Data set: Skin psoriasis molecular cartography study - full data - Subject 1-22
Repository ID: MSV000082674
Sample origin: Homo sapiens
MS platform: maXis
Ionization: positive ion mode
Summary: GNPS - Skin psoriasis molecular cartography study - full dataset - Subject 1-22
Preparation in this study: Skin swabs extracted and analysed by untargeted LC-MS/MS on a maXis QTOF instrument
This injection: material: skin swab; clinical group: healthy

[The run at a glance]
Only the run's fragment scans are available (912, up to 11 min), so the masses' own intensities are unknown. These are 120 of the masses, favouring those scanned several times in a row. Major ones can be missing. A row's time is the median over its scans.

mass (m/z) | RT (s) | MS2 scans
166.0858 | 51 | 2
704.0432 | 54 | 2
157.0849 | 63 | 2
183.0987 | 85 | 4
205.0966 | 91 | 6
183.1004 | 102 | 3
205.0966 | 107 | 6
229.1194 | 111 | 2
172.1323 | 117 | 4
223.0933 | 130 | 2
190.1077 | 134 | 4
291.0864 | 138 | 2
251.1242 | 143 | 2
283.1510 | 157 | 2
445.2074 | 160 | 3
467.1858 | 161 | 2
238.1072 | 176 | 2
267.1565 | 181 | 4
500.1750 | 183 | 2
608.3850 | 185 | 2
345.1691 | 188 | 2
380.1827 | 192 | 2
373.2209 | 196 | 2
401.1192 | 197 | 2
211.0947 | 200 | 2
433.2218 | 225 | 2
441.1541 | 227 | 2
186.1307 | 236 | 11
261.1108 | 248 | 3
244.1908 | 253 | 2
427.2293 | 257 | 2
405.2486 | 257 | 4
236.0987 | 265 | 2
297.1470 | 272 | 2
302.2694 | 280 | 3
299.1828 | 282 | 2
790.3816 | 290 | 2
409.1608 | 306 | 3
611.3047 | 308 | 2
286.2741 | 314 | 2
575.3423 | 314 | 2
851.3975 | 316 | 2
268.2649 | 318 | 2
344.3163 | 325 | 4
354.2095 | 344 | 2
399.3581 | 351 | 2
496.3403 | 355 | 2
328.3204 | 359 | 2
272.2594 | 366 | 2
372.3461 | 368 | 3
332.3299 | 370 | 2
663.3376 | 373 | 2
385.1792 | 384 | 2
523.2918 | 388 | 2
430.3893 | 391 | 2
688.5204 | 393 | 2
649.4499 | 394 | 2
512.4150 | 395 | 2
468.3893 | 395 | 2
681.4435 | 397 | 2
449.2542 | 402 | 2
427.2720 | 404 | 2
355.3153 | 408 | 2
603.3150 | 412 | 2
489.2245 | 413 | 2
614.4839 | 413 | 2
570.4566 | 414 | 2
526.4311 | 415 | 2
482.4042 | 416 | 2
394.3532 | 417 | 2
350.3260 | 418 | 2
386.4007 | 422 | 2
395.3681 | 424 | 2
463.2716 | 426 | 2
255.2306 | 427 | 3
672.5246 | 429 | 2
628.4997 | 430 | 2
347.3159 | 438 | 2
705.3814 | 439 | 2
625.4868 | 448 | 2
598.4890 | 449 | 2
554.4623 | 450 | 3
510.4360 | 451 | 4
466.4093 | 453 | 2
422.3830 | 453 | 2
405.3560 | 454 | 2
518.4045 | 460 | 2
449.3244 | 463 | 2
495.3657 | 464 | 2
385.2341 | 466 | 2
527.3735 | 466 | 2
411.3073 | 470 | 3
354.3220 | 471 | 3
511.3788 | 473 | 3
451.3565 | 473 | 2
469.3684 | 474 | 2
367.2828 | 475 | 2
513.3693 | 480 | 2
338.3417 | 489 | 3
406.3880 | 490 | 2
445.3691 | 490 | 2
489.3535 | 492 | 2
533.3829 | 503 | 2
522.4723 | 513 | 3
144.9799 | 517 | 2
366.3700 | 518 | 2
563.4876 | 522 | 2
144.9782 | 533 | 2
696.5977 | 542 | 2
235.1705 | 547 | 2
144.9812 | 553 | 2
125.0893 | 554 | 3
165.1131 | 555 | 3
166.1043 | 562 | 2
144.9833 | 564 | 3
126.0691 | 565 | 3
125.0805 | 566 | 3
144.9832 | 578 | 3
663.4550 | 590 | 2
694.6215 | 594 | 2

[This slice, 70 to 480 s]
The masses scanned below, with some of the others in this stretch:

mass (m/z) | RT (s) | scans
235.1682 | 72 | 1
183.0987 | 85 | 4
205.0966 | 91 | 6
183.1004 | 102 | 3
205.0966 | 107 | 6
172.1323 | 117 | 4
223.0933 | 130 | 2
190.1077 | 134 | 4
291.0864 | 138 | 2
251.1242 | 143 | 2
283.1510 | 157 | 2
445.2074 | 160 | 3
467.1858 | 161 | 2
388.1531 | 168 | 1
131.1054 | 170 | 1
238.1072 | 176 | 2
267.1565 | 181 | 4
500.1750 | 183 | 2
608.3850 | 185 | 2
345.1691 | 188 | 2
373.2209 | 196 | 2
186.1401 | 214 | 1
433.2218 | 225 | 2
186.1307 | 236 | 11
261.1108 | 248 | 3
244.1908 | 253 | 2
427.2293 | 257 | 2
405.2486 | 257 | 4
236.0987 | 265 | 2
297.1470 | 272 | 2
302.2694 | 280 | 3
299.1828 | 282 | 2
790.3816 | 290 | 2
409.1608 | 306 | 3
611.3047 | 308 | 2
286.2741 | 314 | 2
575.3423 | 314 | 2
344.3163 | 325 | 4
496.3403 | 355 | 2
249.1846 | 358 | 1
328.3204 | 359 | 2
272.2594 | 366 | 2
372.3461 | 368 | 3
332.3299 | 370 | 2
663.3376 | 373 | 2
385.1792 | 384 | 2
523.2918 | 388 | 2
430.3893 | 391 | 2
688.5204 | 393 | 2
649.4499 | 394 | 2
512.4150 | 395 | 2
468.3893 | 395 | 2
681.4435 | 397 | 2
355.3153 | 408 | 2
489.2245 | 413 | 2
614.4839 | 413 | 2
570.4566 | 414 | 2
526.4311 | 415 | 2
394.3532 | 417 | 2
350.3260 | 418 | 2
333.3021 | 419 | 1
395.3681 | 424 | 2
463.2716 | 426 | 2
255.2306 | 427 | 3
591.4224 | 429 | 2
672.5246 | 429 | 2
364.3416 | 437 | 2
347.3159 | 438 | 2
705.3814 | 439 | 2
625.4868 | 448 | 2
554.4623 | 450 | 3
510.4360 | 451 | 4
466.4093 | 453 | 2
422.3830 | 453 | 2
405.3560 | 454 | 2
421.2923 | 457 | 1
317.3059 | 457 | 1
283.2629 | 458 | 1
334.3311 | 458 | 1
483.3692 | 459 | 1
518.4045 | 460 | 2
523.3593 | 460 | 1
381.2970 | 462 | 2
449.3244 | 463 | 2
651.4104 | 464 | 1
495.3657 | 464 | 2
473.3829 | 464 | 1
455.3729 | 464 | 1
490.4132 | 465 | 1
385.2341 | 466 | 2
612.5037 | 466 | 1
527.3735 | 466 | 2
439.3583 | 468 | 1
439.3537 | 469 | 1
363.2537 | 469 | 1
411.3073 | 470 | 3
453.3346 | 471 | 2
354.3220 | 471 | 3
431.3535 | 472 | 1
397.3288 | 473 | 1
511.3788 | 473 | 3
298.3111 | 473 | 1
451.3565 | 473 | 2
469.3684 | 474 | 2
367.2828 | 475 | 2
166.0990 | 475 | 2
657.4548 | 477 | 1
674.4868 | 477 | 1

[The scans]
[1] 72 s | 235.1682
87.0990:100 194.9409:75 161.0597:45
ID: Ion formula probably C15H23O2+.

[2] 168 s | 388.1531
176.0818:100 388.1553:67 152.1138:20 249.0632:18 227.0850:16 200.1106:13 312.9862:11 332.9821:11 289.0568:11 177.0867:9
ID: Ion formula probably C19H23ClN5O2+. Confidence 0.56.
Chance of each structure for C19H22ClN5O2 [M+H]+:
4'-hydroxytrazodone, O=c1n(CCCN2CCN(c3ccc(O)c(Cl)c3)CC2)nc2ccccn12 0.18
O=c1n(CCC[N+]2([O-])CCN(c3cccc(Cl)c3)CC2)nc2ccccn12 0.07
O=c1n(CCCN2CCN(c3ccc(Cl)cc3O)CC2)nc2ccccn12 (in silico) 0.03
none of these 0.72
Peak formulas, by exact mass:
388.1553 C19H23ClN5O2+ (precursor)
176.0818 C9H10N3O+

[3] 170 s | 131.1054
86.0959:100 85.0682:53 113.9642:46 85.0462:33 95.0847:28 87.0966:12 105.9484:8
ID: Mass differences fit 2 H2O to 95.0847. By mass alone: 86.0959 C5H12N+. Commonly read as 86.0959 (leucine or isoleucine immonium), though other structures fit.

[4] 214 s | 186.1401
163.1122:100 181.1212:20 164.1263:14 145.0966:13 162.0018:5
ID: No confident match or formula.

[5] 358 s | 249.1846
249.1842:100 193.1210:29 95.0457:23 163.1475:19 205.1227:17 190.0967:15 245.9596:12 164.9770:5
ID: Composition C16H25O2+; not identified further. Confidence 0.93.
Peak formulas, by exact mass:
249.1842 C16H25O2+ (precursor)
205.1227 C13H17O2+ (C3H8 lost)
193.1210 C12H17O2+ (C4H8 lost)
163.1475 C12H19+ (C4H6O2 lost)

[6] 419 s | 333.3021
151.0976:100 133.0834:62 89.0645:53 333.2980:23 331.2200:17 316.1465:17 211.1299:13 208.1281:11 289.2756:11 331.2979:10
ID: Ion formula probably C19H41O4+. This scan alone may not settle the call. Much of the strong signal is not assigned to this ion.

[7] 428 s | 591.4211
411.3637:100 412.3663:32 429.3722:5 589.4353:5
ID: Ion C35H59O7+, likely [M+H]+ of C35H58O7; structure open. Confidence 0.93.
Chance of each structure for C35H58O7 [M+H]+:
CCC(CCC(C)C1CCC2C3C(=O)C=C4CC(OC5OC(CO)C(O)C(O)C5O)CCC4(C)C3CCC12C)C(C)C 0.47
none of these 0.53
Peak formulas, by exact mass:
429.3722 C29H49O2+ (C6H10O5 lost)
411.3637 C29H47O+ (C6H12O6 lost)

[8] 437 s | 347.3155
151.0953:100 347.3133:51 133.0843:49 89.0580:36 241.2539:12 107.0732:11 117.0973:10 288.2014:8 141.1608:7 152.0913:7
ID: Tentatively 2-[2-(2-tetradecoxyethoxy)ethoxy]ethanol, CCCCCCCCCCCCCCOCCOCCOCCO or a related isomer (C20H42O4, [M+H]+). Confidence 0.58. Likely class: Organooxygen compounds. This scan alone may not settle the call.
Peak formulas, by exact mass:
347.3133 C20H43O4+ (precursor)
241.2539 C16H33O+ (C4H10O3 lost)
151.0953 C6H15O4+ (C14H28 lost)

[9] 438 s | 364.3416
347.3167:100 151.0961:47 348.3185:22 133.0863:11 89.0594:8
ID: Comes out with scan 8, and the two masses fit one molecule, C20H42O4, as [M+H]+ there and [M+NH4]+ here. The ion is then C20H46NO4+.
Chance of each structure for C20H42O4 [M+NH4]+:
2-[2-(2-tetradecoxyethoxy)ethoxy]ethanol, CCCCCCCCCCCCCCOCCOCCOCCO 0.47
none of these 0.53
Peak formulas, by exact mass:
347.3167 C20H43O4+ (NH3 lost)
151.0961 C6H15O4+

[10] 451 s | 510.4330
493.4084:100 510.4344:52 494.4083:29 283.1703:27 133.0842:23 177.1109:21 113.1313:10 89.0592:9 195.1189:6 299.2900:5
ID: Composition C27H60NO7+; not identified further. Confidence 0.99. Likely class: Organooxygen compounds.
Peak formulas, by exact mass:
510.4344 C27H60NO7+ (precursor)
494.4083 C26H56NO7+ (CH4 lost)
493.4084 C27H57O7+ (NH3 lost)
113.1313 C8H17+

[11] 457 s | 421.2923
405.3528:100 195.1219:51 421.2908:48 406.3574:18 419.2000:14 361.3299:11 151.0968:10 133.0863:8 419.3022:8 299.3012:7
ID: Composition C23H42NaO5+; not identified further. This ion alone may not settle the call. Much of the strong signal is not assigned to this ion.

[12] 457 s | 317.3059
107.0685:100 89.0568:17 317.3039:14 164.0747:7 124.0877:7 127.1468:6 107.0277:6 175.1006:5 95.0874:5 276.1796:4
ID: Ion formula probably C19H41O3+. This scan alone may not settle the call. Much of the strong signal is not assigned to this ion.

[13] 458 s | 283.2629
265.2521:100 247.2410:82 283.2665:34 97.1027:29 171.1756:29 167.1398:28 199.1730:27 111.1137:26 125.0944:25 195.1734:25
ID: Composition C18H35O2+; not identified further.

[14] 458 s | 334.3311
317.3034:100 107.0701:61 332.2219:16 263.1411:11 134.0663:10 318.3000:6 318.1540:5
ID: Ion C19H44NO3+, likely [M+NH4]+ of C19H40O3; structure open. Confidence 0.92.
Peak formulas, by exact mass:
318.3000 C18H40NO3+ (CH4 lost)
317.3034 C19H41O3+ (NH3 lost)
107.0701 C4H11O3+

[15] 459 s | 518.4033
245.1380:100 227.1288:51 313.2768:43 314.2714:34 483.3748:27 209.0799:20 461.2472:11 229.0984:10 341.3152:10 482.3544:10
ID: Composition C28H56NO7+; not identified further. Confidence 0.93.
Peak formulas, by exact mass:
245.1380 C12H21O5+
227.1288 C12H19O4+
209.0799 C11H13O4+

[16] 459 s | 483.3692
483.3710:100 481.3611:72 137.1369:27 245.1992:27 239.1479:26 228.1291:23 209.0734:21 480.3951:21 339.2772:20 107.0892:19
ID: Ion formula probably C28H51O6+. May be an in-source fragment. Much of the strong signal is not assigned to this ion.

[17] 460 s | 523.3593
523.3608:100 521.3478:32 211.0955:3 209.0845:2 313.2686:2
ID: Composition C28H52NaO7+; not identified further. This ion alone may not settle the call.

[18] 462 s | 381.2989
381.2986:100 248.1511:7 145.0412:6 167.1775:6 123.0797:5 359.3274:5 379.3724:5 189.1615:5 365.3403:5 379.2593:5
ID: Composition C21H42NaO4+; not identified further. This ion alone may not settle the call.

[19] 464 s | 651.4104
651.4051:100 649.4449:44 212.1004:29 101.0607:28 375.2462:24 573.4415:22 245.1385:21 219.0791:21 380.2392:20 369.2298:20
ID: By mass alone: 101.0607 C5H9O2+.

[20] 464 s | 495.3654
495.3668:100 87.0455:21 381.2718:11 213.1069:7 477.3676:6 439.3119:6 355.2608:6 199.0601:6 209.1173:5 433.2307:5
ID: Composition C27H52NaO6+; not identified further. This ion alone may not settle the call.

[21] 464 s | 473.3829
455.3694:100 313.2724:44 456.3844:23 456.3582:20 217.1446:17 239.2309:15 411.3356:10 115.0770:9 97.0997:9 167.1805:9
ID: Ion formula probably C27H53O6+.
Peak formulas, by exact mass:
455.3694 C27H51O5+ (H2O lost)
313.2724 C19H37O3+ (C8H16O3 lost)
217.1446 C11H21O4+
167.1805 C12H23+

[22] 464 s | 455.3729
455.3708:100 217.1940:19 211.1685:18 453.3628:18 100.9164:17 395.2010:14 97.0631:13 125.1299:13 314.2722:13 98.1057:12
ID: Ion formula probably C27H51O5+. This ion alone may not settle the call.

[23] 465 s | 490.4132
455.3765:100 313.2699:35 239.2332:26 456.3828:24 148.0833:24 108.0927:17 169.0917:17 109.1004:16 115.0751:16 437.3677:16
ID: Ion formula probably C27H56NO6+. This ion alone may not settle the call.

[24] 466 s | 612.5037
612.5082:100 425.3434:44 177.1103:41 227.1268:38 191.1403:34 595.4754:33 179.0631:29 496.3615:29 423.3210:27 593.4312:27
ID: Ion formula probably C32H70NO9+.

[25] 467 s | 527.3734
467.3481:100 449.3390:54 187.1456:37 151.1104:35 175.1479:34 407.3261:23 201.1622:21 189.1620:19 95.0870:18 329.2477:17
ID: Composition C33H51O5+; not identified further. Confidence 0.99.
Chance of each structure for C33H50O5 [M+H]+:
COC(=O)C12CCC3(C)C(=CCC4C5(C)CCC(=O)C(C)(C)C5CCC43C)C1CC(C)(C)C(OC(C)=O)C2 0.06
COC(=O)C12CCC(C)=C(C=CC34OC3(C)CCC3C(C)(C)C(OC(C)=O)CCC34C)C1CC(C)(C)CC2 0.05
none of these 0.89
Peak formulas, by exact mass:
467.3481 C31H47O3+ (C2H4O2 lost)
449.3390 C31H45O2+ (C2H6O3 lost)
329.2477 C22H33O2+ (C11H18O3 lost)
201.1622 C15H21+
175.1479 C13H19+
151.1104 C10H15O+

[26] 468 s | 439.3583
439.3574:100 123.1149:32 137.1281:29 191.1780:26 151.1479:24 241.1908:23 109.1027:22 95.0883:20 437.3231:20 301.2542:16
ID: Ion formula probably C30H47O2+. Much of the strong signal is not assigned to this ion.

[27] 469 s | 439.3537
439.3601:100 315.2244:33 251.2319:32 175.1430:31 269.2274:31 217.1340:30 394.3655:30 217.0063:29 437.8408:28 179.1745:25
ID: Ion formula probably C30H47O2+. This scan alone may not settle the call. Much of the strong signal is not assigned to this ion.

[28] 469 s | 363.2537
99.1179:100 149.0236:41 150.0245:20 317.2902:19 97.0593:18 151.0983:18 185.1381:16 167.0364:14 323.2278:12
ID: Ion formula probably C22H35O4+. Confidence 0.87. Likely class: Benzene and substituted derivatives.
Chance of each structure for C22H34O4 [M+H]+:
Diisoheptyl phthalate, CC(C)CCCCOC(=O)c1ccccc1C(=O)OCCCCC(C)C 0.20
bis(2,3-dimethylpentan-2-yl) benzene-1,2-dicarboxylate, CCC(C)C(C)(C)OC(=O)c1ccccc1C(=O)OC(C)(C)C(C)CC 0.07
Diheptyl phthalate, CCCCCCCOC(=O)c1ccccc1C(=O)OCCCCCCC 0.06
bis(3-ethylpentan-3-yl) benzene-1,2-dicarboxylate, CCC(CC)(CC)OC(=O)c1ccccc1C(=O)OC(CC)(CC)CC 0.06
bis(2,3,3-trimethylbutyl) benzene-1,2-dicarboxylate, CC(COC(=O)c1ccccc1C(=O)OCC(C)C(C)(C)C)C(C)(C)C 0.04
none of these 0.57
Peak formulas, by exact mass:
149.0236 C8H5O3+
99.1179 C7H15+

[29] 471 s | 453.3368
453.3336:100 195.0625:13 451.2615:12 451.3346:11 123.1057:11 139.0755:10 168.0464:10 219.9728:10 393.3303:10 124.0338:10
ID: Ion formula probably C30H45O3+. This scan alone may not settle the call.

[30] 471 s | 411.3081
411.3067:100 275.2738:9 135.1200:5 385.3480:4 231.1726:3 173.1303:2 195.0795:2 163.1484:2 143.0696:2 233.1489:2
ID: Ion formula probably C24H43O5+. This scan alone may not settle the call.

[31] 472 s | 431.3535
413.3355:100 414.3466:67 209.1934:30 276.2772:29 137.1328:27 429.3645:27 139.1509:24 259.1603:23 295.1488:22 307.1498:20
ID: Ion formula probably C28H47O3+. This scan alone may not settle the call. Much of the strong signal is not assigned to this ion.

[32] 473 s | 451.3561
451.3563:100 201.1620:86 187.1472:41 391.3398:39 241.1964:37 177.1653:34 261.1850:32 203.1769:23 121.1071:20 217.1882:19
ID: Composition C31H47O2+; not identified further.

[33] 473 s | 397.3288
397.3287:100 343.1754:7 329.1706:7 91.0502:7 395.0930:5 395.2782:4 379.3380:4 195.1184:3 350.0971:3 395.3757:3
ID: Composition C22H46NaO4+; not identified further. This ion alone may not settle the call.

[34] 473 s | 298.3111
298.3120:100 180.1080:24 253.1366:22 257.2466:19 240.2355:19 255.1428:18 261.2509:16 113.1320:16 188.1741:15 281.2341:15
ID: Ion formula probably C19H40NO+. Much of the strong signal is not assigned to this ion.

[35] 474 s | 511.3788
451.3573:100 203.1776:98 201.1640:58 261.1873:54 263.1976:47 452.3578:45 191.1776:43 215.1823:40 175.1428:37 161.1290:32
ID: Composition C33H51O4+; not identified further. This scan alone may not settle the call. Much of the strong signal is not assigned to this ion.

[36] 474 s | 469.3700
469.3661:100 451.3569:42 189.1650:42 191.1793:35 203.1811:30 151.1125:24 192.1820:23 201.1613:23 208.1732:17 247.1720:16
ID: Ion formula probably C31H49O3+.

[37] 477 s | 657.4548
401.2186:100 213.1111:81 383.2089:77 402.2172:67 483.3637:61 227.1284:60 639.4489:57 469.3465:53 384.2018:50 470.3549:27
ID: Ion formula probably C36H65O10+.
Peak formulas, by exact mass:
639.4489 C36H63O9+ (H2O lost)
401.2186 C20H33O8+
383.2089 C20H31O7+
227.1284 C12H19O4+
213.1111 C11H17O4+

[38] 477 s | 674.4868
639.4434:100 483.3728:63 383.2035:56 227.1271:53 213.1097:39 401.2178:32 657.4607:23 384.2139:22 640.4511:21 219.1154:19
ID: Ion formula probably C36H68NO10+.
Peak formulas, by exact mass:
657.4607 C36H65O10+ (NH3 lost)
640.4511 C36H64O9+•
639.4434 C36H63O9+ (H2O + NH3 lost)
401.2178 C20H33O8+
384.2139 C20H32O7+•
227.1271 C12H19O4+
219.1154 C17H15+

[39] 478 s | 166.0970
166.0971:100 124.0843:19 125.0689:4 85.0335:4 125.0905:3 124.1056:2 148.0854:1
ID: Ion formula probably C8H12N3O+. This scan alone may not settle the call.

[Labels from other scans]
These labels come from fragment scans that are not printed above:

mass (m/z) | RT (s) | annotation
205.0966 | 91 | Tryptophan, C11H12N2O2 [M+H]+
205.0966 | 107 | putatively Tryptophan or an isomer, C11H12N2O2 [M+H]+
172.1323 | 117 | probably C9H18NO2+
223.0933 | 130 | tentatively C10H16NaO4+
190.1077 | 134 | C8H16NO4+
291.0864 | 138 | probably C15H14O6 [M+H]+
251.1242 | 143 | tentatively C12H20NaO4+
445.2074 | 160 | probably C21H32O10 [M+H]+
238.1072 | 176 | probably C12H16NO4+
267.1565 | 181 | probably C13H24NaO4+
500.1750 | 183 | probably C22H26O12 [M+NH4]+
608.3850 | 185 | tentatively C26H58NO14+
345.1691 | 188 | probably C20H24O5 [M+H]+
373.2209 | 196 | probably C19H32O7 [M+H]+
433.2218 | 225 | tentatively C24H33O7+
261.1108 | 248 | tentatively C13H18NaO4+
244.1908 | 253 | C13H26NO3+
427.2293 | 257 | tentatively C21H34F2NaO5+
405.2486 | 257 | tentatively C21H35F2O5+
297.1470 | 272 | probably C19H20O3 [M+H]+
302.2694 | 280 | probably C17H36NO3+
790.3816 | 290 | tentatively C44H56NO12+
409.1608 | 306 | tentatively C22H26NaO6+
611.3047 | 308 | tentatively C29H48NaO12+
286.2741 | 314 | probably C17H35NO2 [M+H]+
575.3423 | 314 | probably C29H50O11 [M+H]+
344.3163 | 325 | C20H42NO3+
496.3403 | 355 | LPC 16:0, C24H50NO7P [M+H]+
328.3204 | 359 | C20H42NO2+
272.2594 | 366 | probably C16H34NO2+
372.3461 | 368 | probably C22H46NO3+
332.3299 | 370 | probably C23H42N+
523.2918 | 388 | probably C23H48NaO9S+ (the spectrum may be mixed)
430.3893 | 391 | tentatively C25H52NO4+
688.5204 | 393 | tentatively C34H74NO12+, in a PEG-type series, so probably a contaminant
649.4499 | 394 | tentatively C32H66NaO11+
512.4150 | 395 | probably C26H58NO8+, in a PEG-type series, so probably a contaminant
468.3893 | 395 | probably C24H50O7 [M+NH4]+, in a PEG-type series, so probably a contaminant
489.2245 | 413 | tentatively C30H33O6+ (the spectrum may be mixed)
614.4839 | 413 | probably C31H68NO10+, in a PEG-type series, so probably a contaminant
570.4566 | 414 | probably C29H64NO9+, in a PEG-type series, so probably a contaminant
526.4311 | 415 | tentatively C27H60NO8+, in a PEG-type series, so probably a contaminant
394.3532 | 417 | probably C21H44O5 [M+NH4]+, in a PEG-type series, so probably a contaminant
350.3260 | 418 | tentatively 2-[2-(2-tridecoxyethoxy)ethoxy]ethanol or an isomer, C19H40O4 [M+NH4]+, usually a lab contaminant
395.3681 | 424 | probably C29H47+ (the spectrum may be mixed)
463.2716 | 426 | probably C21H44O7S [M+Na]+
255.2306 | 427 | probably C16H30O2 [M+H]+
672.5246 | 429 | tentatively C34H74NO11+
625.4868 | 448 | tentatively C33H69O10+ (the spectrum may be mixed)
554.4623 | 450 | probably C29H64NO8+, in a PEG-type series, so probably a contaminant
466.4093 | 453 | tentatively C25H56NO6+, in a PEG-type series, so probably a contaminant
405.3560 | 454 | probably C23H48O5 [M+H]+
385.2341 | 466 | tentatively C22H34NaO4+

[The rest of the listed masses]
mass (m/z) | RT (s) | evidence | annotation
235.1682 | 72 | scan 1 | tentatively C15H23O2+
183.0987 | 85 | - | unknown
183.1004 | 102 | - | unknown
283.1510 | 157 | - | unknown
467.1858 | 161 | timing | probably [M+Na]+ of the molecule that gives 445.2074 (C21H32O10)
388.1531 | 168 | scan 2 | tentatively C19H23ClN5O2+
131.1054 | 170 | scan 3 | unknown
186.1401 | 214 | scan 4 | unknown
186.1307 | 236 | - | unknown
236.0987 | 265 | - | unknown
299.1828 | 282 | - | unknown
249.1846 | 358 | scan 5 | C16H25O2+
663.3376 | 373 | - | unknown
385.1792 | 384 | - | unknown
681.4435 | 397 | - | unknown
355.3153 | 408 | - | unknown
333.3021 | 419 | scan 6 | tentatively C19H41O4+ (the spectrum may be mixed)
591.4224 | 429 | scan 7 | probably C35H58O7 [M+H]+
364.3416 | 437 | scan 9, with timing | probably [M+NH4]+ of the molecule that gives 347.3159 (tentatively 2-[2-(2-tetradecoxyethoxy)ethoxy]ethanol or an isomer), usually a lab contaminant
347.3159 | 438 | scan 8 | tentatively 2-[2-(2-tetradecoxyethoxy)ethoxy]ethanol or an isomer, C20H42O4 [M+H]+, usually a lab contaminant
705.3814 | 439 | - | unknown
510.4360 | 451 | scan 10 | C27H60NO7+, in a PEG-type series, so probably a contaminant
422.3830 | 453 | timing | probably [M+NH4]+ of the molecule that gives 405.3560 (C23H48O5)
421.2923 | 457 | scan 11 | probably C23H42NaO5+ (the spectrum may be mixed)
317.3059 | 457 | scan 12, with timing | probably [M+H]+ of the molecule that gives 334.3311 (C19H40O3), in a PEG-type series, so probably a contaminant
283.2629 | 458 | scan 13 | probably C18H35O2+
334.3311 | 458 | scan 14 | probably C19H40O3 [M+NH4]+, in a PEG-type series, so probably a contaminant
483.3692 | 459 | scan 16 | tentatively C28H51O6+ (the spectrum may be mixed)
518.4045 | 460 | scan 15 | C28H56NO7+
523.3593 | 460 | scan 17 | probably C28H52NaO7+
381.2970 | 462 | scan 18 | probably C21H42NaO4+
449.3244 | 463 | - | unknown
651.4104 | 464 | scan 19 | unknown
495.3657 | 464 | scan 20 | probably C27H52NaO6+
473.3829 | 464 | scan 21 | tentatively C27H53O6+
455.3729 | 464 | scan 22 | tentatively C27H51O5+
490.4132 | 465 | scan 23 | tentatively C27H56NO6+
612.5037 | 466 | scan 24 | tentatively C32H70NO9+
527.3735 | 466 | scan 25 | C33H51O5+
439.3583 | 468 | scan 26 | tentatively C30H47O2+ (the spectrum may be mixed)
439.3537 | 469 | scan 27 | tentatively C30H47O2+ (the spectrum may be mixed)
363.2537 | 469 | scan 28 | tentatively C22H35O4+
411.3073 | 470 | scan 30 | tentatively C24H43O5+
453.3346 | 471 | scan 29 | tentatively C30H45O3+
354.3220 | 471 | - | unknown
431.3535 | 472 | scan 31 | tentatively C28H47O3+ (the spectrum may be mixed)
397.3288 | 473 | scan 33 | probably C22H46NaO4+
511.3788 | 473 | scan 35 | probably C33H51O4+ (the spectrum may be mixed)
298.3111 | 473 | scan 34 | tentatively C19H40NO+ (the spectrum may be mixed)
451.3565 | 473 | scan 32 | probably C31H47O2+
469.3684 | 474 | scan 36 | tentatively C31H49O3+
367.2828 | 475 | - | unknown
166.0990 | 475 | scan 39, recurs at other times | tentatively C8H12N3O+ (perhaps background, or a peak's tail)
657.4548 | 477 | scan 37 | tentatively C36H65O10+
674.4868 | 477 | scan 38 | tentatively C36H68NO10+

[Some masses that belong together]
- At 160 s, 2 masses probably come from one molecule, C21H32O10: 445.2074 [M+H]+ and 467.1858 [M+Na]+.
- At 438 s, 2 masses probably come from one molecule, tentatively 2-[2-(2-tetradecoxyethoxy)ethoxy]ethanol or an isomer (C20H42O4), usually a lab contaminant: 347.3159 [M+H]+ and 364.3416 [M+NH4]+.
- At 454 s, 2 masses probably come from one molecule, C23H48O5: 405.3560 [M+H]+ and 422.3830 [M+NH4]+.
- At 458 s, 2 masses probably come from one molecule, C19H40O3, in a PEG-type series, so probably a contaminant: 334.3311 [M+NH4]+ and 317.3059 [M+H]+.